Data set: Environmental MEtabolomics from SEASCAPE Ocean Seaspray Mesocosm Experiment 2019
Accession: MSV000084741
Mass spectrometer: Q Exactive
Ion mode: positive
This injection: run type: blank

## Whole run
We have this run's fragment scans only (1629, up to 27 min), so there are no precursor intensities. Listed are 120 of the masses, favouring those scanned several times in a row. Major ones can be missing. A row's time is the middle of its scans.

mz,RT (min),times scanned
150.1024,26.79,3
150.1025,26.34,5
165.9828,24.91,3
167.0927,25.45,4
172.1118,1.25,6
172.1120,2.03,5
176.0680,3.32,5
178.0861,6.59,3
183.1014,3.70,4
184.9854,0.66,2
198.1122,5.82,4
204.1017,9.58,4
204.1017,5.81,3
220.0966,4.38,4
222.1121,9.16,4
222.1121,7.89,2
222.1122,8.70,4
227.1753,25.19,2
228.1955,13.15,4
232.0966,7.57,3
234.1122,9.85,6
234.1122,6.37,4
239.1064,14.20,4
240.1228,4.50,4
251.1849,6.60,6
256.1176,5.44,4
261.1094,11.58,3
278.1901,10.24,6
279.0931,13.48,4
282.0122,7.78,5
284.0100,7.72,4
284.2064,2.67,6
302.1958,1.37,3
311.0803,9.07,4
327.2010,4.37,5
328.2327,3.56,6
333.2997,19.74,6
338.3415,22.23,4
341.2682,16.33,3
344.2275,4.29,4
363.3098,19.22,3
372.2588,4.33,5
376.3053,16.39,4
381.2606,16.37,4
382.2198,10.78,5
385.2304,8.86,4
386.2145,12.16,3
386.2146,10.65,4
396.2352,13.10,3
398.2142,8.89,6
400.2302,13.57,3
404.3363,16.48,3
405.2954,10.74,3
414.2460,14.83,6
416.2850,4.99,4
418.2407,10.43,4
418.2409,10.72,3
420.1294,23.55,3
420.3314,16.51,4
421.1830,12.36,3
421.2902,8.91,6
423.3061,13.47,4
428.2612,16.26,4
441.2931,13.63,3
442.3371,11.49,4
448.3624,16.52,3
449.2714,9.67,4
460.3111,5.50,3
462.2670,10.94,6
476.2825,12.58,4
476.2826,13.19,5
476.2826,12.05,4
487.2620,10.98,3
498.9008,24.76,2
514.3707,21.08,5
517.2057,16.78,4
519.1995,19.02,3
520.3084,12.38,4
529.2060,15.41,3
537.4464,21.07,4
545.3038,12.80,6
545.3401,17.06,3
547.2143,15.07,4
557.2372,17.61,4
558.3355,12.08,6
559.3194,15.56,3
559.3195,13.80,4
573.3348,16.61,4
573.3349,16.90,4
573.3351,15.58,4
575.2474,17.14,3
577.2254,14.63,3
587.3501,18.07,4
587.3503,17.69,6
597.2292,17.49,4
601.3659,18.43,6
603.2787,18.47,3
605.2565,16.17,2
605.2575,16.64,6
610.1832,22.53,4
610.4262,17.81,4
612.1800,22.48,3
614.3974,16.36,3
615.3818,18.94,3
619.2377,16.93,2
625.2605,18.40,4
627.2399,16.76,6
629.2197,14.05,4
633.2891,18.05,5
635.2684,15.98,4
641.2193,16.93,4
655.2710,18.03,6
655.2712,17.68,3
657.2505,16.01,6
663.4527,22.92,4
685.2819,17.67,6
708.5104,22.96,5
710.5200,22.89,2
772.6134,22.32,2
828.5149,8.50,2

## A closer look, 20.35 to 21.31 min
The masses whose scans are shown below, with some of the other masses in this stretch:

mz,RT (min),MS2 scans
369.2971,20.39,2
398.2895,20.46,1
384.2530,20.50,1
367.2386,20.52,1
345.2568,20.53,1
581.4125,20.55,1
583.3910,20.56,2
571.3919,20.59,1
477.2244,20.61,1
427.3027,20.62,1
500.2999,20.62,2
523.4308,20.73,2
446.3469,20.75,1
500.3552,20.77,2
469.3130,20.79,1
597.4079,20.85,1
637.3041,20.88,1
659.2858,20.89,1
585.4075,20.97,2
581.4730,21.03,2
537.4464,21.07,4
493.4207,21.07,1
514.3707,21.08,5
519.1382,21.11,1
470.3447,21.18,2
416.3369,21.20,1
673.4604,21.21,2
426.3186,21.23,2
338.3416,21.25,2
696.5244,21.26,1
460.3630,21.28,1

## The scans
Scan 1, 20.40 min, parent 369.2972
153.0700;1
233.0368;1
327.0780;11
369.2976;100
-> Ion formula C20H42NaO4+; adduct and structure open. Another ion of the same compound would help confirm this.

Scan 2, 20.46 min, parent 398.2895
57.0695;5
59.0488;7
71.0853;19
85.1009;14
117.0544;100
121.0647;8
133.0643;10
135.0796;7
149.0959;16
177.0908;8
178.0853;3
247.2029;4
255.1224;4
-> Likely formula C22H36O5 ([M+NH4]+, ion C22H40NO5+). (p = 0.97).
Peak formulas, by exact mass: 57.0695 = C4H9+ | 59.0488 = C3H7O+ | 71.0853 = C5H11+ | 85.1009 = C6H13+ | 117.0544 = C5H9O3+ | 121.0647 = C8H9O+ | 133.0643 = C9H9O+ | 135.0796 = C9H11O+ | 149.0959 = C10H13O+ | 177.0908 = C11H13O2+ | 255.1224 = C13H19O5+

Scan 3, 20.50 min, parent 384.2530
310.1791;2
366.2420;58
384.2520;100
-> Ion formula C24H34NO3+; adduct and structure open. (p = 0.98).
Peak formulas, by exact mass: 366.2420 = C24H32NO2+ loss of H2O | 384.2520 = C24H34NO3+ (precursor)
Chance of each structure: Aspergillin PZ, CC1=CC2C3C(CC(=O)C24C(=O)NC(CC(C)C)C4C1C)C1OC3(C)CCC1O as [M+H-H2O]+: 14% | Trichoderone A, CC1=C2C3=CC4(C)OC5(CC(C)C)NC(=O)C3(C(=O)CC2CCCC1)C5C4C as [M+H]+: 7% | none of these: 79%

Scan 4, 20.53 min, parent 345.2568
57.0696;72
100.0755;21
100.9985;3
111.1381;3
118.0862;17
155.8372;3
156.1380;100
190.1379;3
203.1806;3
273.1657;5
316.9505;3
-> Small ions: 156.1380 C9H18NO+, 118.0862 C5H12NO2+, 100.0755 C5H10NO+, 57.0696 C4H9+. Ranked ion formulas (unconfirmed): C18H37N2O2S+ 0.10. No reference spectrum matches.

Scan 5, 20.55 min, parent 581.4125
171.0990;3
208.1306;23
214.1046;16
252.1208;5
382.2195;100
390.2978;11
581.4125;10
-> Ranked ion formulas (unconfirmed): C30H58N2NaO7+ 0.11. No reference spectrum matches.

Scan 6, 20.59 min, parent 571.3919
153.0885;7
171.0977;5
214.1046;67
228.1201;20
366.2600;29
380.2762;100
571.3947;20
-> Ranked ion formulas (unconfirmed): C28H56N2NaO8+ 0.15. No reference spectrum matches.

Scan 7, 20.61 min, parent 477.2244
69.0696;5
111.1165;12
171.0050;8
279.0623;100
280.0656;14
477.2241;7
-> [M+Na]+ of C27H34O6; a weak lead is CC(C)C(=O)OCC(C)(C)C(OC(=O)c1ccccc1C(=O)OCc1ccccc1)C(C)C or something close to it. (p = 0.55). Likely class: Benzene and substituted derivatives.
Peak formulas, by exact mass: 69.0696 = C5H9+ | 111.1165 = C8H15+ | 279.0623 = C15H12NaO4+ | 477.2241 = C27H34NaO6+ (precursor)

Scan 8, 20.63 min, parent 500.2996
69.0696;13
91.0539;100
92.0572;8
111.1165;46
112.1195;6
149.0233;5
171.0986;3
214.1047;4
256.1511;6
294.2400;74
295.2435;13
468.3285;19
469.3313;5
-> Small ions: 111.1165 C8H15+, 91.0539 C7H7+, 69.0696 C5H9+. No confident formula. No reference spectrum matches.

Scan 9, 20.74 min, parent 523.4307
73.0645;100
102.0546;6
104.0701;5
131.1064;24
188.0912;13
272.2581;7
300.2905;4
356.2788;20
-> Small ions: 131.1064 C7H15O2+, 104.0701 C4H10NO2+, 102.0546 C4H8NO2+, 73.0645 C4H9O+. No confident formula. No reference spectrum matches.

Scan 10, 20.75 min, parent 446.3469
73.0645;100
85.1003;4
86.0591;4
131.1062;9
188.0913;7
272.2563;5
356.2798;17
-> Ion formula probably C24H48NO6+. (p = 0.80).
Peak formulas, by exact mass: 73.0645 = C4H9O+ | 131.1062 = C7H15O2+ | 188.0913 = C8H14NO4+ | 356.2798 = C20H38NO4+ loss of C4H10O2

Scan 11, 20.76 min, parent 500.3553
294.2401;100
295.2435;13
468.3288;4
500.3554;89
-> Ranked ion formulas (unconfirmed): C25H51NNaO7+ 0.55. If right, neutral C25H51NO7, [M+Na]+. Under C25H51NNaO7+: fragments: 468.3288 C24H47NNaO6+, 294.2401 C16H33NNaO2+. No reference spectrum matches.

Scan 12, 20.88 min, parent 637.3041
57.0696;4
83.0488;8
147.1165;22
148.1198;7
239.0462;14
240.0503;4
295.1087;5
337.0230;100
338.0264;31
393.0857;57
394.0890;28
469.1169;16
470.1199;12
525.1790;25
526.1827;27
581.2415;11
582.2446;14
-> Ion formula probably C33H51O8P2+. (p = 0.59).
Peak formulas, by exact mass: 57.0696 = C4H9+ | 83.0488 = C5H7O+ | 147.1165 = C11H15+ | 239.0462 = C11H12O4P+ | 295.1087 = C15H20O4P+ | 337.0230 = C11H15O8P2+ | 393.0857 = C15H23O8P2+ | 469.1169 = C21H27O8P2+ | 525.1790 = C25H35O8P2+ | 581.2415 = C29H43O8P2+ loss of C4H8
Chance of each structure for C33H50O8P2 [M+H]+: CC(C)(C)c1ccc(OP2(=O)OCC3(CO2)COP(=O)(Oc2ccc(C(C)(C)C)cc2C(C)(C)C)OC3)c(C(C)(C)C)c1: 21% | CC(C)(C)c1cccc(C(C)(C)C)c1OP1(=O)OCC2(CO1)COP(=O)(Oc1c(C(C)(C)C)cccc1C(C)(C)C)OC2 (in silico): 6% | none of these: 73%

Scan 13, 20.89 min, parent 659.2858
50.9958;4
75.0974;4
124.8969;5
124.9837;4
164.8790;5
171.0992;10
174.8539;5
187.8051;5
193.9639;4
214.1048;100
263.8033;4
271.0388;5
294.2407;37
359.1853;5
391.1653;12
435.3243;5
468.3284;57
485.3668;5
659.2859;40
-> Ion formula probably C33H50NaO8P2+. Another ion of the same compound would help confirm this.

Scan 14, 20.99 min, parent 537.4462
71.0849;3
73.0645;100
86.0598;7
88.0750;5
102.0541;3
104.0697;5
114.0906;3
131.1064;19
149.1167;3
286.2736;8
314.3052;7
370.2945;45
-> Small ions: 131.1064 C7H15O2+, 88.0750 C4H10NO+, 86.0598 C4H8NO+, 73.0645 C4H9O+. Ranked ion formulas (unconfirmed): C28H61N2O7+ 0.09. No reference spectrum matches.

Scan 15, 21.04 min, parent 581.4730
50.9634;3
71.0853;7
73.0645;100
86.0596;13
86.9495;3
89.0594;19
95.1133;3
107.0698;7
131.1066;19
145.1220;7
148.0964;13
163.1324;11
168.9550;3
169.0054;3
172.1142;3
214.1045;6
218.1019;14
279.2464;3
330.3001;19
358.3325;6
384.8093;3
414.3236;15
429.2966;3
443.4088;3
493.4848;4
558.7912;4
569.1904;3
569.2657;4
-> Small ions: 163.1324 C8H19O3+, 148.0964 C6H14NO3+, 145.1220 C8H17O2+, 131.1066 C7H15O2+, 107.0698 C4H11O3+, 89.0594 C4H9O2+, 86.0596 C4H8NO+, 73.0645 C4H9O+, 71.0853 C5H11+. Ranked ion formulas (unconfirmed): C30H65N2O8+ 0.12. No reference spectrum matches.

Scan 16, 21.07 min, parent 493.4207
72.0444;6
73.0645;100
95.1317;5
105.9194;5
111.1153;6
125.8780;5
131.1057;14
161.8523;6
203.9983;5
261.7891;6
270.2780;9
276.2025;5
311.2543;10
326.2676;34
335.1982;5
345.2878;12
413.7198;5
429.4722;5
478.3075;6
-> Small ions: 73.0645 C4H9O+, 72.0444 C3H6NO+. No confident formula. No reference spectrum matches.

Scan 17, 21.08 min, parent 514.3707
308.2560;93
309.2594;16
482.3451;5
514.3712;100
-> Likely formula C26H53NO7 ([M+Na]+, ion C26H53NNaO7+). (p = 0.88).
Peak formulas, by exact mass: 308.2560 = C17H35NNaO2+ | 482.3451 = C25H49NNaO6+ loss of CH4O | 514.3712 = C26H53NNaO7+ (precursor)

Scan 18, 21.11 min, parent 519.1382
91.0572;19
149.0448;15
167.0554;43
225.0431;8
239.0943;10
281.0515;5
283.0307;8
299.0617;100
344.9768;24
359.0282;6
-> Likely siloxane background ion. (p = 0.95)

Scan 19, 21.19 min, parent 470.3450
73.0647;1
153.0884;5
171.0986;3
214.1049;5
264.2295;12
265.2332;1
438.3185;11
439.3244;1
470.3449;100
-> Precursor loses CH4O to 438.3185. Small ions: 73.0647 C4H9O+. Ranked ion formulas (unconfirmed): C24H49NNaO6+ 0.19. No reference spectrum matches.

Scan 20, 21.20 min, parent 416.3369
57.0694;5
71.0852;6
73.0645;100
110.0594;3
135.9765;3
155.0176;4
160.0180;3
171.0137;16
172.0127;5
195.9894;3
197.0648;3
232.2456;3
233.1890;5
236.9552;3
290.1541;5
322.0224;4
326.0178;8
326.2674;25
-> Ion formula probably C23H46NO5+. (p = 0.84).
Peak formulas, by exact mass: 57.0694 = C4H9+ | 71.0852 = C5H11+ | 73.0645 = C4H9O+ | 326.2674 = C19H36NO3+ loss of C4H10O2

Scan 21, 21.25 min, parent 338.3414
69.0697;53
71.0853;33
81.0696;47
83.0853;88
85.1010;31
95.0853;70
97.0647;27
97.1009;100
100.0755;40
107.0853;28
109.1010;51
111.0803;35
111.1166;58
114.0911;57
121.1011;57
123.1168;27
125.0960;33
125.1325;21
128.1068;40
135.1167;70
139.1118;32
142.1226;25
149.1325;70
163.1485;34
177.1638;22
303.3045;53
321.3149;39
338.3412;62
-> Likely formula C22H43NO ([M+H]+, ion C22H44NO+). (p = 0.97).
Peak formulas, by exact mass: 69.0697 = C5H9+ | 71.0853 = C5H11+ | 81.0696 = C6H9+ | 83.0853 = C6H11+ | 85.1010 = C6H13+ | 95.0853 = C7H11+ | 97.0647 = C6H9O+ | 97.1009 = C7H13+ | 100.0755 = C5H10NO+ | 107.0853 = C8H11+ | 109.1010 = C8H13+ | 111.0803 = C7H11O+ | 111.1166 = C8H15+ | 114.0911 = C6H12NO+ | 121.1011 = C9H13+ | 123.1168 = C9H15+ | 125.0960 = C8H13O+ | 125.1325 = C9H17+ | 128.1068 = C7H14NO+ | 135.1167 = C10H15+ | 139.1118 = C9H15O+ | 142.1226 = C8H16NO+ | 149.1325 = C11H17+ | 163.1485 = C12H19+ | 177.1638 = C13H21+ | 303.3045 = C22H39+ loss of H2O + NH3 | 321.3149 = C22H41O+ loss of NH3 | 338.3412 = C22H44NO+ (precursor)

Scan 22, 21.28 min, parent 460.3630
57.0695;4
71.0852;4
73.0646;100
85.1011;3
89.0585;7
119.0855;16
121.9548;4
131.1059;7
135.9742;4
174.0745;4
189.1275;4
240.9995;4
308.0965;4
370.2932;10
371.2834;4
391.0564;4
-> Ranked ion formulas (unconfirmed): C25H50NO6+ 0.75. Under C25H50NO6+: fragment formulas: 370.2932 C21H40NO4+, 131.1059 C7H15O2+, 119.0855 C9H11+, 73.0646 C4H9O+. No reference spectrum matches.

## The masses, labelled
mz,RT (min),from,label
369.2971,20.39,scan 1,probably C20H42NaO4+
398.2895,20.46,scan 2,probably C22H36O5 [M+NH4]+
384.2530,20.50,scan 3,C24H34NO3+
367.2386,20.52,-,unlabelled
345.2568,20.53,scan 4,unlabelled
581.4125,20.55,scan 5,unlabelled
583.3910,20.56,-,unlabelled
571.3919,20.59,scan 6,unlabelled
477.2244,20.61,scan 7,"tentatively CC(C)C(=O)OCC(C)(C)C(OC(=O)c1ccccc1C(=O)OCc1ccccc1)C(C)C or an isomer, C27H34O6 [M+Na]+, usually a lab contaminant"
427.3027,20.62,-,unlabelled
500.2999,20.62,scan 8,unlabelled
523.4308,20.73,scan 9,unlabelled
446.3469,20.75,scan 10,tentatively C24H48NO6+
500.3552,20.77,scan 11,unlabelled
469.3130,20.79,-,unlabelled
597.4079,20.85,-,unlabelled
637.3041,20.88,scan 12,tentatively C33H51O8P2+
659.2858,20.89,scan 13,tentatively C33H50NaO8P2+
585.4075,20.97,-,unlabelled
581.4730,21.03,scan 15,unlabelled
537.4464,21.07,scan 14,unlabelled
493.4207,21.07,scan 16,unlabelled
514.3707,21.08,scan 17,probably C26H53NO7 [M+Na]+
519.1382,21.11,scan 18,probably a siloxane background ion
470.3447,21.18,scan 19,unlabelled
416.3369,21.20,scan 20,tentatively C23H46NO5+
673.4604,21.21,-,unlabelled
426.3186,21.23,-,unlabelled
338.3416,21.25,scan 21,probably C22H43NO [M+H]+
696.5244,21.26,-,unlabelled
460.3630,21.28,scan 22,unlabelled